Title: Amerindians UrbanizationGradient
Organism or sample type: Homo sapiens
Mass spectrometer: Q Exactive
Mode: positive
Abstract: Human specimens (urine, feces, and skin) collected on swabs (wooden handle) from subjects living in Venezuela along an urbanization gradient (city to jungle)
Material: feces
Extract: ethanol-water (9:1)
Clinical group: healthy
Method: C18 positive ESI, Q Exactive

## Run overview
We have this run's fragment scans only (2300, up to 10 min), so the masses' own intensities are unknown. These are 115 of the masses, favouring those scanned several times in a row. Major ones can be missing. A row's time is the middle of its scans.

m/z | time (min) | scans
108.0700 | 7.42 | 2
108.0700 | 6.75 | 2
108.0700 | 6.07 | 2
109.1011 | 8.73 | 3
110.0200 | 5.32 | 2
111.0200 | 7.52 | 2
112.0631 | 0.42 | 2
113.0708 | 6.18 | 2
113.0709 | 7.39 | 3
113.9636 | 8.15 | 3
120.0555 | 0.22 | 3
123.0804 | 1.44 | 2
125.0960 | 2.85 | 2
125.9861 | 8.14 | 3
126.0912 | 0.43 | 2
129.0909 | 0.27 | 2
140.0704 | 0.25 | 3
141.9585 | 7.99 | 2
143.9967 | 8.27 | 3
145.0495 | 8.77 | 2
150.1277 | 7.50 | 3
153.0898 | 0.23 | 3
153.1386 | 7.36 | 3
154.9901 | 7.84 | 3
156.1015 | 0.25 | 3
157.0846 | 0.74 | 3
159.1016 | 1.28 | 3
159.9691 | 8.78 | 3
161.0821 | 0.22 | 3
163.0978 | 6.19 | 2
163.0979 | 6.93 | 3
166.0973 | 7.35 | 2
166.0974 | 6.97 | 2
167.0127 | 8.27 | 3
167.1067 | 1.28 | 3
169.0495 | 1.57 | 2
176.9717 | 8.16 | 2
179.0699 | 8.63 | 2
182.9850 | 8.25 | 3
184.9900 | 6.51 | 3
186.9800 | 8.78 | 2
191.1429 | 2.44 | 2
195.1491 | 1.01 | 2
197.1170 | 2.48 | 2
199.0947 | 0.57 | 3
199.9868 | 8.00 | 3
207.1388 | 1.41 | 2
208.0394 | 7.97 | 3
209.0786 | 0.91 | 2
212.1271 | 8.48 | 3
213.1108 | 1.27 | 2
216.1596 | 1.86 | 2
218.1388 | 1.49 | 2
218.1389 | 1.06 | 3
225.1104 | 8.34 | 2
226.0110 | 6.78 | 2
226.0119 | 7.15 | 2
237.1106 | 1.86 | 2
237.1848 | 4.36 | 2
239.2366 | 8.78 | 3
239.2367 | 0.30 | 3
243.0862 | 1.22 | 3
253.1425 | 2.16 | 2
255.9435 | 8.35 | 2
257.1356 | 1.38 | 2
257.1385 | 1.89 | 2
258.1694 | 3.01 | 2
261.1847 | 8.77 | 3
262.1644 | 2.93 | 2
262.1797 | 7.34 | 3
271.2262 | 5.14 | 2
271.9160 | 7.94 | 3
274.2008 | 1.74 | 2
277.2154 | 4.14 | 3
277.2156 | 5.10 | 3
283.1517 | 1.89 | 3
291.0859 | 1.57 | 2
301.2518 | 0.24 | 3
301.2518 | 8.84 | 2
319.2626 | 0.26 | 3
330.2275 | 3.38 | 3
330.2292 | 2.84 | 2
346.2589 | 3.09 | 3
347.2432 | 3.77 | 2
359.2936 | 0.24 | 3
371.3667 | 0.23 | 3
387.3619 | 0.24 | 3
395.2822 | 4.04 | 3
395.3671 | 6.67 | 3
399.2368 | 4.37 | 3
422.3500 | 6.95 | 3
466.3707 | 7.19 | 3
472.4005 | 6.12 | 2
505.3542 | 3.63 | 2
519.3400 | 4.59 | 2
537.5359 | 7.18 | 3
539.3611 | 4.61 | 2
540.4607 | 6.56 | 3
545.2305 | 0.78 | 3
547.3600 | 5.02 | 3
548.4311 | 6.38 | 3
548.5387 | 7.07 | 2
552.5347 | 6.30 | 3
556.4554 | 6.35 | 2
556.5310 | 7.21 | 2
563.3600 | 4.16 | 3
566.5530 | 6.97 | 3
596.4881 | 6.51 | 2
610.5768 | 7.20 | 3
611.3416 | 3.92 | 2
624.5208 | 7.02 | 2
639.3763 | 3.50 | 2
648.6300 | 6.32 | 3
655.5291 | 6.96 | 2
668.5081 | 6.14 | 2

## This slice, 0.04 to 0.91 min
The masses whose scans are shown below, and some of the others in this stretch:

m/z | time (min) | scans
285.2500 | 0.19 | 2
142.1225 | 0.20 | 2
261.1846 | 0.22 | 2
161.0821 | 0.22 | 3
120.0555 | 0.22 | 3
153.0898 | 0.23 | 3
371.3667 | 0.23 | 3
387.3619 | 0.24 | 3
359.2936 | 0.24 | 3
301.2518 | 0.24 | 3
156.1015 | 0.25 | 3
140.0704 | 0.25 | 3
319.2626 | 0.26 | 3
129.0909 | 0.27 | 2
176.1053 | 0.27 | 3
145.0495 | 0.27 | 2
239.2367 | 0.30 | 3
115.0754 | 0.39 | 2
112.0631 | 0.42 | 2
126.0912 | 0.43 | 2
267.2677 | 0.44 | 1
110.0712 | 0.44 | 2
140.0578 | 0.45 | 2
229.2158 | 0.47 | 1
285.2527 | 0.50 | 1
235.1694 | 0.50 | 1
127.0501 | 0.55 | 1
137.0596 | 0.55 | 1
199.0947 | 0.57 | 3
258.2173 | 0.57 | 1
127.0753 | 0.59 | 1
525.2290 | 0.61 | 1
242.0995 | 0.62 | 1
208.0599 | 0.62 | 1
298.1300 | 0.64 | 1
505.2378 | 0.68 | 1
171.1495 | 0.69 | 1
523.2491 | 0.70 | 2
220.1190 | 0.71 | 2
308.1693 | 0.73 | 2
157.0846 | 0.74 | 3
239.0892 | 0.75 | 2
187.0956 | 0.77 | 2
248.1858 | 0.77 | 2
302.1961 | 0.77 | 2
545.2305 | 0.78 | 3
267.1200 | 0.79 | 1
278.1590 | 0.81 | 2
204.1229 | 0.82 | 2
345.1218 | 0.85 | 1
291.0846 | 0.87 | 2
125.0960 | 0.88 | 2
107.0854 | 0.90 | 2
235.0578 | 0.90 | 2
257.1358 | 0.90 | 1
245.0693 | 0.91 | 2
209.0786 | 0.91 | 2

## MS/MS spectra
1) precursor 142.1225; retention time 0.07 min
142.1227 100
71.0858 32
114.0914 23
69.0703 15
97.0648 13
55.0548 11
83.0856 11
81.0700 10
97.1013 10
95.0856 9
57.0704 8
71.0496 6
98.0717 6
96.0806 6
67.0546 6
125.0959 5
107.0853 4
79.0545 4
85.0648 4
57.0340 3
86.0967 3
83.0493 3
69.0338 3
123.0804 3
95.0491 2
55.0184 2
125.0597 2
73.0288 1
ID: Composition C8H16NO+; not identified further. (p = 0.99).
Annotated peaks: 142.1227: C8H16NO+ precursor; 114.0914: C6H12NO+ loss of C2H4; 107.0853: C8H11+ loss of H2O + NH3; 97.1013: C7H13+ loss of CH3NO; 97.0648: C6H9O+ loss of C2H7N; 96.0806: C6H10N+ loss of C2H6O; 95.0856: C7H11+ loss of CH5NO; 86.0967: C5H12N+ loss of C3H4O; 85.0648: C5H9O+ loss of C3H7N; 83.0856: C6H11+ loss of C2H5NO; 83.0493: C5H7O+ loss of C3H9N; 81.0700: C6H9+ loss of C2H7NO; 79.0545: C6H7+; 71.0858: C5H11+ loss of C3H5NO; 71.0496: C4H7O+ loss of C4H9N; 69.0703: C5H9+ loss of C3H7NO; 69.0338: C4H5O+ loss of C4H11N; 67.0546: C5H7+ loss of C3H9NO; 57.0704: C4H9+ loss of C4H7NO; 57.0340: C3H5O+ loss of C5H11N; 55.0548: C4H7+ loss of C4H9NO; 55.0184: C3H3O+ loss of C5H13N

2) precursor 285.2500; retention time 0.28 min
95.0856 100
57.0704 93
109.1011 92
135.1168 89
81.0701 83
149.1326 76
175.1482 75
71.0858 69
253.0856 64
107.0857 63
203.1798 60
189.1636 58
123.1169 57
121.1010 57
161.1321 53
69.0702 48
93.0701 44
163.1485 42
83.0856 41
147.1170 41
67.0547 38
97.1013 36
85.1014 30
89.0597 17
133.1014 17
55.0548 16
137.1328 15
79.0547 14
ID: Small ions: 85.1014 C6H13+, 83.0856 C6H11+, 81.0701 C6H9+, 79.0547 C6H7+, 71.0858 C5H11+, 69.0702 C5H9+, 67.0547 C5H7+, 57.0704 C4H9+, 55.0548 C4H7+. No formula scored well. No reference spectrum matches.

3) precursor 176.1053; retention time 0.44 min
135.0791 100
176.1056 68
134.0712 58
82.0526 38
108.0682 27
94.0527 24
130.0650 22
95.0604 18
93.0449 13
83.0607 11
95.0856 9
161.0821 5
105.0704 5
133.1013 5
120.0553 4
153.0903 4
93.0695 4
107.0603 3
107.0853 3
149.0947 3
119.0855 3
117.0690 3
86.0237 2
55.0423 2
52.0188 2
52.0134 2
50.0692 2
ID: Ion formula probably C9H15NNaO+. Another ion of the same compound would help confirm this.

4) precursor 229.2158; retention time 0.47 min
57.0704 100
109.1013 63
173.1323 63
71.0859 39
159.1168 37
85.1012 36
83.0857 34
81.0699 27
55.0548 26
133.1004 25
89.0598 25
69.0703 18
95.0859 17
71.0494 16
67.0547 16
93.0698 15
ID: Ion C14H29O2+, likely [M+H]+ of C14H28O2; structure open. (p = 0.99).
Annotated peaks: 109.1013: C8H13+; 95.0859: C7H11+; 93.0698: C7H9+; 85.1012: C6H13+; 83.0857: C6H11+; 81.0699: C6H9+; 71.0859: C5H11+; 71.0494: C4H7O+; 69.0703: C5H9+; 67.0547: C5H7+; 57.0704: C4H9+; 55.0548: C4H7+

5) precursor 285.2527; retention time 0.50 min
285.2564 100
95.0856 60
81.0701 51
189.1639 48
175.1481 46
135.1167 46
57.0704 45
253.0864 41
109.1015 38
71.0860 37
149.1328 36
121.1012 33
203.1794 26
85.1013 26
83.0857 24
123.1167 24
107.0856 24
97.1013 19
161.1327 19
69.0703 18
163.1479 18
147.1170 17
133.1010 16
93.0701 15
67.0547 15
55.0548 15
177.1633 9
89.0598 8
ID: Small ions: 123.1167 C9H15+, 109.1015 C8H13+, 97.1013 C7H13+, 95.0856 C7H11+, 89.0598 C4H9O2+, 85.1013 C6H13+, 83.0857 C6H11+, 81.0701 C6H9+, 71.0860 C5H11+, 69.0703 C5H9+, 67.0547 C5H7+, 57.0704 C4H9+, 55.0548 C4H7+. Formula candidates: C16H33N2O2+ 0.27. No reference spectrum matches.

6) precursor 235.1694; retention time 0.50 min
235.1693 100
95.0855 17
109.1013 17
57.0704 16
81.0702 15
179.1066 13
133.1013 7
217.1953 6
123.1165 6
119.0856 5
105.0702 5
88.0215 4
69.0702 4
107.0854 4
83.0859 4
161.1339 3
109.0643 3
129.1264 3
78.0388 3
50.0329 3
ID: Likely 3,5-Ditert-butyl-4-hydroxybenzaldehyde, CC(C)(C)c1cc(C=O)cc(C(C)(C)C)c1O or a close isomer (C15H22O2, [M+H]+). (p = 0.77).
Possible structures for C15H22O2 [M+H]+ (probability): 0.47 3,5-Ditert-butyl-4-hydroxybenzaldehyde, CC(C)(C)c1cc(C=O)cc(C(C)(C)C)c1O; 0.09 3,5-Di-tert-butylsalicylaldehyde, CC(C)(C)c1cc(C=O)c(O)c(C(C)(C)C)c1; 0.44 not listed
Annotated peaks: 235.1693: C15H23O2+ precursor; 179.1066: C11H15O2+ loss of C4H8; 123.1165: C9H15+; 119.0856: C9H11+; 109.1013: C8H13+; 109.0643: C7H9O+; 107.0854: C8H11+; 105.0702: C8H9+; 95.0855: C7H11+; 83.0859: C6H11+; 81.0702: C6H9+; 69.0702: C5H9+; 57.0704: C4H9+

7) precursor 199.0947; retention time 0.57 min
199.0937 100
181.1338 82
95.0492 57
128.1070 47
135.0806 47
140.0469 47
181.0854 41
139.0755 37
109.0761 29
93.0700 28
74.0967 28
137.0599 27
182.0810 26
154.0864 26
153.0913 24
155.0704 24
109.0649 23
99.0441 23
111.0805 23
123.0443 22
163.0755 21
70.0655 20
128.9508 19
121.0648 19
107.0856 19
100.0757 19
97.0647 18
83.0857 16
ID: Losses from the precursor: H2O to 181.0854. Small ions: 109.0761 C6H9N2+, 107.0856 C8H11+, 93.0700 C7H9+, 83.0857 C6H11+, 70.0655 C4H8N+. Possible markers: 70.0655 (proline immonium). No formula scored well. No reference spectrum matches.

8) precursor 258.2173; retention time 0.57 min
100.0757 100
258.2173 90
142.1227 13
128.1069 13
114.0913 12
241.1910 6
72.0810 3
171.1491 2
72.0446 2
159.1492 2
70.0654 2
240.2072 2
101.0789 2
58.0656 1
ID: Ion C13H28N3O2+, likely [M+H]+ of C13H27N3O2; structure open. (p = 0.85).
Possible structures for C13H27N3O2 [M+H]+ (probability): 0.12 CCCC(=O)NCCCCNCCCNC(C)=O (in silico); 0.07 CCCC(=O)NCCCNCCCCNC(C)=O (in silico); 0.81 not listed
Annotated peaks: 258.2173: C13H28N3O2+ precursor; 241.1910: C13H25N2O2+ loss of NH3; 142.1227: C8H16NO+; 128.1069: C7H14NO+; 114.0913: C6H12NO+; 100.0757: C5H10NO+

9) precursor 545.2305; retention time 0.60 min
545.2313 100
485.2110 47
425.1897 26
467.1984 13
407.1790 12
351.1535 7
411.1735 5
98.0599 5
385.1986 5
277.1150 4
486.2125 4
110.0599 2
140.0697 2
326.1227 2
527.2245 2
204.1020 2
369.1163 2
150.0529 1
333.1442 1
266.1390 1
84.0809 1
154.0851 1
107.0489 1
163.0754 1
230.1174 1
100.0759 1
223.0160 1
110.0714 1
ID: Losses from the precursor: C2H4O2 to 485.2110. Formula candidates: C19H37N4O14+ 0.11. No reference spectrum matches.

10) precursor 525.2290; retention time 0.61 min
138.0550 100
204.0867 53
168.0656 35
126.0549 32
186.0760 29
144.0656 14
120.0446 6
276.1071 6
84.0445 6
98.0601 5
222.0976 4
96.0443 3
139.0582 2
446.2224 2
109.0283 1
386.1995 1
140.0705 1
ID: Composition C21H37N2O13+; not identified further. (p = 0.97).
Annotated peaks: 276.1071: C11H18NO7+; 204.0867: C8H14NO5+; 186.0760: C8H12NO4+; 168.0656: C8H10NO3+; 144.0656: C6H10NO3+; 138.0550: C7H8NO2+; 126.0549: C6H8NO2+; 120.0446: C7H6NO+; 98.0601: C5H8NO+; 84.0445: C4H6NO+

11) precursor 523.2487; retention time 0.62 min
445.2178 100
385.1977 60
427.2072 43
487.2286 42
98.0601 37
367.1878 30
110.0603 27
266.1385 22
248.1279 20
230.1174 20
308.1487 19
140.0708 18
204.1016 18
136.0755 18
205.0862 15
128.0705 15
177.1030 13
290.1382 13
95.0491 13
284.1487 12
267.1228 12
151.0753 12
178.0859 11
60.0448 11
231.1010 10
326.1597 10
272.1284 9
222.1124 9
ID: Losses from the precursor: 2 H2O to 487.2286. Small ions: 60.0448 C2H6NO+. No formula scored well. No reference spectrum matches.

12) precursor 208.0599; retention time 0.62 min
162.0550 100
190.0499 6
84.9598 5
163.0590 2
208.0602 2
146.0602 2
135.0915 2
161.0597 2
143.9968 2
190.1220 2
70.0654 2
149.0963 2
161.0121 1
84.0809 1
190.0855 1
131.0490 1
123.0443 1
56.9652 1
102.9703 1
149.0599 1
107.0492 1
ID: Ion C10H10NO4+, likely [M+H]+ of C10H9NO4; structure open. (p = 0.90).
Annotated peaks: 208.0602: C10H10NO4+ precursor; 190.0499: C10H8NO3+ loss of H2O; 162.0550: C9H8NO2+ loss of CH2O2

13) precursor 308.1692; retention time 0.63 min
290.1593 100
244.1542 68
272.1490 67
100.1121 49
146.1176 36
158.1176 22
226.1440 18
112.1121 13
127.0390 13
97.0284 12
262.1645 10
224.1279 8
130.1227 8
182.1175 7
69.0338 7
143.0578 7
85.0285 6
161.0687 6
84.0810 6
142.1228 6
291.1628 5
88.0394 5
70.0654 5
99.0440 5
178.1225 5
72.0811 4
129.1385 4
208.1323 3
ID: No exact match. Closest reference: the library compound, CC(C)CC(NC(C=O)C(O)C(O)C(O)CO)C(=O)O ([M+H]+ 294.1547), shifted by +14.0157 (+CH2). (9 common, 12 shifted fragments) So [M+H]+ of C13H25NO7. Likely change: one more CH2 (methylated form or homolog). The scaffold is a hypothesis.
Annotated peaks: 290.1593: C13H24NO6+ loss of H2O; 272.1490: C13H22NO5+ loss of 2 H2O; 262.1645: C12H24NO5+ loss of CH2O2; 244.1542: C12H22NO4+ loss of CH2O2 + H2O; 226.1440: C12H20NO3+; 224.1279: C12H18NO3+; 208.1323: C12H18NO2+; 182.1175: C10H16NO2+; 178.1225: C11H16NO+; 158.1176: C8H16NO2+; 146.1176: C7H16NO2+; 142.1228: C8H16NO+; 127.0390: C6H7O3+; 112.1121: C7H14N+; 100.1121: C6H14N+; 99.0440: C5H7O2+; 97.0284: C5H5O2+; 85.0285: C4H5O2+

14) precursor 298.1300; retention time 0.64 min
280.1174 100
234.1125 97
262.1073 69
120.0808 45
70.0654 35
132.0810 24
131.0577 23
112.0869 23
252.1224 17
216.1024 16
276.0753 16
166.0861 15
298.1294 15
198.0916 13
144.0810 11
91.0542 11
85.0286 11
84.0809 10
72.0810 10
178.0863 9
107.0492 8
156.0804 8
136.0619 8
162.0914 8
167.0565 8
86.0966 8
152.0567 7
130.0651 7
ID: Ion C14H20NO6+, likely [M+H]+ of C14H19NO6; structure open. (p = 0.94). Class: Carboxylic acids and derivatives.
Possible structures for C14H19NO6 [M+H]+ (probability): 0.24 O=C(O)C(Cc1ccccc1)NCC1(O)OCC(O)C1O; 0.19 O=C(O)C(Cc1ccccc1)NCC(=O)C(O)C(O)CO; 0.57 not listed
Annotated peaks: 298.1294: C14H20NO6+ precursor; 280.1174: C14H18NO5+ loss of H2O; 262.1073: C14H16NO4+ loss of 2 H2O; 252.1224: C13H18NO4+ loss of CH2O2; 234.1125: C13H16NO3+ loss of CH2O2 + H2O; 216.1024: C13H14NO2+; 198.0916: C13H12NO+; 178.0863: C10H12NO2+; 166.0861: C9H12NO2+; 162.0914: C10H12NO+; 156.0804: C11H10N+; 144.0810: C10H10N+; 132.0810: C9H10N+; 130.0651: C9H8N+; 120.0808: C8H10N+; 107.0492: C7H7O+; 91.0542: C7H7+; 86.0966: C5H12N+; 85.0286: C4H5O2+; 84.0809: C5H10N+; 72.0810: C4H10N+; 70.0654: C4H8N+

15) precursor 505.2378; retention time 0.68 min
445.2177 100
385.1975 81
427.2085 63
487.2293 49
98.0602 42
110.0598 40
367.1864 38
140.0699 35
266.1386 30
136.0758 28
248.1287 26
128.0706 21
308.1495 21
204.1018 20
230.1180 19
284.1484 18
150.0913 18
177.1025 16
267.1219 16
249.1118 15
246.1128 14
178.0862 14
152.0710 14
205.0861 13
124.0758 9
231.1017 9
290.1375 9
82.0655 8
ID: Losses from the precursor: H2O to 487.2293, C2H4O2 to 445.2177. Formula candidates: C22H37N2O11+ 0.54. The first would be C22H36N2O11 as [M+H]+. Assuming C22H37N2O11+: assigned product ions: 487.2293 C22H35N2O10+, 445.2177 C20H33N2O9+, 427.2085 C20H31N2O8+, 385.1975 C18H29N2O7+, 367.1864 C18H27N2O6+, 308.1495 C16H22NO5+, 284.1484 C14H22NO5+, 267.1219 C14H19O5+, 266.1386 C14H20NO4+, 249.1118 C14H17O4+, 248.1287 C14H18NO3+, 246.1128 C14H16NO3+, 231.1017 C14H15O3+, 230.1180 C14H16NO2+, 205.0861 C12H13O3+, 204.1018 C12H14NO2+, 178.0862 C10H12NO2+, 177.1025 C10H13N2O+, 152.0710 C8H10NO2+, 150.0913 C9H12NO+, 140.0699 C7H10NO2+, 136.0758 C8H10NO+, 128.0706 C6H10NO2+, 124.0758 C7H10NO+, 110.0598 C6H8NO+, 98.0602 C5H8NO+, 82.0655 C5H8N+. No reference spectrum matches.

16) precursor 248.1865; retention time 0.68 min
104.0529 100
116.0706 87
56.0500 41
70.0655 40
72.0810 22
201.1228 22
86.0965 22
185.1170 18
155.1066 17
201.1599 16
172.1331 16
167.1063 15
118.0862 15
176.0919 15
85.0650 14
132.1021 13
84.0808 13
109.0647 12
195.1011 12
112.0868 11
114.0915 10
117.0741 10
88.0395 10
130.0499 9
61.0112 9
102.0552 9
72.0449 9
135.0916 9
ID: Ion formula probably C12H26NO4+. (p = 0.78).
Annotated peaks: 185.1170: C10H17O3+; 176.0919: C7H14NO4+ loss of C5H12; 172.1331: C9H18NO2+ loss of C3H8O2; 167.1063: C10H15O2+; 155.1066: C9H15O2+; 109.0647: C7H9O+; 85.0650: C5H9O+

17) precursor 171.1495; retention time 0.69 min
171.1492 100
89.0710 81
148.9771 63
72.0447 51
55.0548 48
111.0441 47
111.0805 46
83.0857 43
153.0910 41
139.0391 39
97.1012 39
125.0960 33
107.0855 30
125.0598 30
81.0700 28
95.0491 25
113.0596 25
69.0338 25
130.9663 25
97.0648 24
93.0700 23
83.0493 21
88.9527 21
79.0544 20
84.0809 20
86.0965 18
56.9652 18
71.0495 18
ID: Ion formula probably C9H19N2O+. (p = 0.57).
Annotated peaks: 171.1492: C9H19N2O+ precursor; 111.0805: C7H11O+ loss of C2H8N2; 107.0855: C8H11+; 97.1012: C7H13+ loss of C2H6N2O; 97.0648: C6H9O+ loss of C3H10N2; 93.0700: C7H9+; 89.0710: C3H9N2O+ loss of C6H10; 86.0965: C5H12N+ loss of C4H7NO; 84.0809: C5H10N+ loss of C4H9NO; 83.0857: C6H11+ loss of C3H8N2O; 83.0493: C5H7O+ loss of C4H12N2; 81.0700: C6H9+ loss of C3H10N2O; 79.0544: C6H7+; 72.0447: C3H6NO+ loss of C6H13N; 71.0495: C4H7O+; 69.0338: C4H5O+; 55.0548: C4H7+

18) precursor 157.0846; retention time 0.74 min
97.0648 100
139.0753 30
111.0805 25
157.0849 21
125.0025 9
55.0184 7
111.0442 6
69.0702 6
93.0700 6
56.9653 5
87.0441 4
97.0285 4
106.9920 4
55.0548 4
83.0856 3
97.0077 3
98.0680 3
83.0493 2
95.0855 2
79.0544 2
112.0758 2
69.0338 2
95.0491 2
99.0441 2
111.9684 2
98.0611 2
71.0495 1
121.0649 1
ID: Ion C8H13O3+, likely [M+H]+ of C8H12O3; structure open. (p = 0.90).
Possible structures for C8H12O3 [M+H]+ (probability): 0.14 6-(2-oxopropyl)oxan-2-one, CC(=O)CC1CCCC(=O)O1; 0.08 5-butanoyloxolan-2-one, CCCC(=O)C1CCC(=O)O1; 0.04 3-(3-oxobutyl)oxolan-2-one, CC(=O)CCC1CCOC1=O; 0.74 not listed
Annotated peaks: 157.0849: C8H13O3+ precursor; 139.0753: C8H11O2+ loss of H2O; 111.0805: C7H11O+ loss of CH2O2; 111.0442: C6H7O2+ loss of C2H6O; 97.0648: C6H9O+ loss of C2H4O2; 93.0700: C7H9+ loss of CH2O2 + H2O; 87.0441: C4H7O2+ loss of C4H6O; 69.0702: C5H9+ loss of C3H4O3; 55.0184: C3H3O+

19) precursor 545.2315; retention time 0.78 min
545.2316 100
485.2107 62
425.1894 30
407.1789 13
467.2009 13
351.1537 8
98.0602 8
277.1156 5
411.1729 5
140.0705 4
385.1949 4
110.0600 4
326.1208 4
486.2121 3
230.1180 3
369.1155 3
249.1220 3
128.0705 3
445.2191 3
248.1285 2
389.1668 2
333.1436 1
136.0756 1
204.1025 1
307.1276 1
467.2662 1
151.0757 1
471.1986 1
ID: Losses from the precursor: C2H4O2 to 485.2107. Formula candidates: C28H37N2O7S+ 0.45. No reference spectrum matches.

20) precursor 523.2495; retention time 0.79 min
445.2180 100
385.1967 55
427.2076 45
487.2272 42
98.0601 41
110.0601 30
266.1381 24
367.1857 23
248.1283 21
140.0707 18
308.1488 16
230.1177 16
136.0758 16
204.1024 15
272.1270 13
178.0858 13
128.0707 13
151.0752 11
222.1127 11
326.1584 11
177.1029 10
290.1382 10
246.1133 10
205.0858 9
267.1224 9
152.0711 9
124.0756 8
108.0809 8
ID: Losses from the precursor: 2 H2O to 487.2272. Small ions: 152.0711 C8H10NO2+, 108.0809 C7H10N+. Formula candidates: C22H39N2O12+ 0.15. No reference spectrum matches.

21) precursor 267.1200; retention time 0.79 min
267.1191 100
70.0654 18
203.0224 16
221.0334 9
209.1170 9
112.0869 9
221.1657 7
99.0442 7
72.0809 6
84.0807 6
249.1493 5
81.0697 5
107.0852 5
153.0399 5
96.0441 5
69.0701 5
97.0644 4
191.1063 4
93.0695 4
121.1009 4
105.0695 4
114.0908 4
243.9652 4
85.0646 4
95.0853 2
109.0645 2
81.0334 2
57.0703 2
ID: Small ions: 107.0852 C8H11+, 105.0695 C8H9+, 95.0853 C7H11+, 93.0695 C7H9+, 84.0807 C5H10N+, 81.0697 C6H9+, 72.0809 C4H10N+, 70.0654 C4H8N+, 69.0701 C5H9+, 57.0703 C4H9+. Possible markers: 84.0807 (lysine or pipecolate immonium), 70.0654 (proline immonium). No formula scored well. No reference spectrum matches.

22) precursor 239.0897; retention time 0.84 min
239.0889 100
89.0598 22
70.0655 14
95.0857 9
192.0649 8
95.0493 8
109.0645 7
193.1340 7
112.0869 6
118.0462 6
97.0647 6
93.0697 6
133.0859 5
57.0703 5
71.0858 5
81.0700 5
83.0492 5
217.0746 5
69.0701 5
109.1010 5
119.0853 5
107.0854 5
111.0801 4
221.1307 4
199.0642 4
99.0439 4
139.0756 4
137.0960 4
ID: Small ions: 119.0853 C9H11+, 109.1010 C8H13+, 107.0854 C8H11+, 95.0857 C7H11+, 93.0697 C7H9+, 89.0598 C4H9O2+, 81.0700 C6H9+, 71.0858 C5H11+, 70.0655 C4H8N+, 69.0701 C5H9+, 57.0703 C4H9+. Possible markers: 89.0598 (polyethylene glycol unit), 70.0655 (proline immonium). No formula scored well. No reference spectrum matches.

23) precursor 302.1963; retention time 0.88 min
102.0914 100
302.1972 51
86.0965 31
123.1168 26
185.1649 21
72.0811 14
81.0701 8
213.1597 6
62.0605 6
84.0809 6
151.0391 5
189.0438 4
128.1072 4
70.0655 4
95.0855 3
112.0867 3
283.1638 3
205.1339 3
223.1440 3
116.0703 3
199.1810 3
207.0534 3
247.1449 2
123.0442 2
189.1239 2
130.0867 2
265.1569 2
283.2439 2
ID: Ion formula probably C15H28NO5+. (p = 0.74).
Possible structures for C15H27NO5 [M+H]+ (probability): 0.18 CC1(C)CC(OC(=O)CCC(=O)O)CC(C)(C)N1CCO; 0.05 CCON1C(C)(C)CC(OC(=O)CCC(=O)O)CC1(C)C; 0.77 not listed
Annotated peaks: 302.1972: C15H28NO5+ precursor; 151.0391: C8H7O3+; 123.1168: C9H15+; 102.0914: C5H12NO+; 86.0965: C5H12N+; 84.0809: C5H10N+; 81.0701: C6H9+; 72.0811: C4H10N+; 62.0605: C2H8NO+

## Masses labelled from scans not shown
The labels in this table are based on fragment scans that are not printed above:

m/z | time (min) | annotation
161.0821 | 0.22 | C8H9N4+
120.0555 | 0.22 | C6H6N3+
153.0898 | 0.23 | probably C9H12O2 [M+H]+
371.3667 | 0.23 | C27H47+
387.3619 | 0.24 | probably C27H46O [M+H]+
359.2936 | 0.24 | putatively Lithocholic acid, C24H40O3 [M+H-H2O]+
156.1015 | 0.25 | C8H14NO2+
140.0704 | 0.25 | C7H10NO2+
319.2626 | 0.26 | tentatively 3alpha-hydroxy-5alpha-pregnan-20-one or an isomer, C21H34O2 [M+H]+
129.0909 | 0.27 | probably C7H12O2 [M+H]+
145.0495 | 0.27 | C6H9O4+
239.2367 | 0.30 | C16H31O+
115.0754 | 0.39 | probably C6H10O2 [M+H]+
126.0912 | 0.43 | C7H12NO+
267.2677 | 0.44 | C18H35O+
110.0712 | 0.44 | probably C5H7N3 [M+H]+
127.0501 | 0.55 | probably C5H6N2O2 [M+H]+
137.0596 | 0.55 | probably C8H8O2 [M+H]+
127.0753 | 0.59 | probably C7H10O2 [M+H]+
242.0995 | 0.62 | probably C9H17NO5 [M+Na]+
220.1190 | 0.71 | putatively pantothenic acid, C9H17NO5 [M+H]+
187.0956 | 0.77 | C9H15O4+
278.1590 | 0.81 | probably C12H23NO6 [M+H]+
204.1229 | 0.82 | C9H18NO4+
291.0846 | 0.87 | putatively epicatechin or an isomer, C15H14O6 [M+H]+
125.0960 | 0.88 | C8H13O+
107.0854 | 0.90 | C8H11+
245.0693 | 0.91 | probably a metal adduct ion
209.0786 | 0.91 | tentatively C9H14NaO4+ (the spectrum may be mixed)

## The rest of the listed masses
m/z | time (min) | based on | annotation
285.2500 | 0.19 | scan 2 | unknown
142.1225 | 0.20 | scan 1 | C8H16NO+
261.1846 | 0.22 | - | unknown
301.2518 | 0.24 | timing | probably [M+H-H2O]+ of the molecule that gives 319.2626 (tentatively 3alpha-hydroxy-5alpha-pregnan-20-one or an isomer)
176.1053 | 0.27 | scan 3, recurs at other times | tentatively C9H15NNaO+ (perhaps background, or a peak's tail)
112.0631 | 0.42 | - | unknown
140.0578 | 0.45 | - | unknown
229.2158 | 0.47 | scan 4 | probably C14H28O2 [M+H]+
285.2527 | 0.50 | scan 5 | unknown
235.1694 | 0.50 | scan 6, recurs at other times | likely 3,5-Ditert-butyl-4-hydroxybenzaldehyde or an isomer, C15H22O2 [M+H]+, usually a lab contaminant (perhaps background, or a peak's tail)
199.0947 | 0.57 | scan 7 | unknown
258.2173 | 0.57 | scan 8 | probably C13H27N3O2 [M+H]+
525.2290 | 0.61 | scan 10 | C21H37N2O13+
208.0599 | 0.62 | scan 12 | probably C10H9NO4 [M+H]+
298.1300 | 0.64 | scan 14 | probably C14H19NO6 [M+H]+
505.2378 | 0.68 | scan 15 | unknown
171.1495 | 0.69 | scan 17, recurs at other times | tentatively C9H19N2O+ (perhaps background, or a peak's tail)
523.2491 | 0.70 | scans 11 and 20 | unknown
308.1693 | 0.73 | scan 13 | probably C13H25NO7 [M+H]+
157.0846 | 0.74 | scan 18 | probably C8H12O3 [M+H]+
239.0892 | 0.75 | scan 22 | unknown
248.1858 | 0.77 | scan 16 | tentatively C12H26NO4+
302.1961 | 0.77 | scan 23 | tentatively C15H28NO5+
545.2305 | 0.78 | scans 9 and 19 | unknown
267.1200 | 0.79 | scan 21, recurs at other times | unknown (perhaps background, or a peak's tail)
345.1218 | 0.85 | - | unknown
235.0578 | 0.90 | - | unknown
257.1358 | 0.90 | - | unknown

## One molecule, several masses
- At 0.26 min, 2 masses probably come from one molecule, tentatively 3alpha-hydroxy-5alpha-pregnan-20-one or an isomer (C21H34O2): 319.2626 [M+H]+ and 301.2518 [M+H-H2O]+.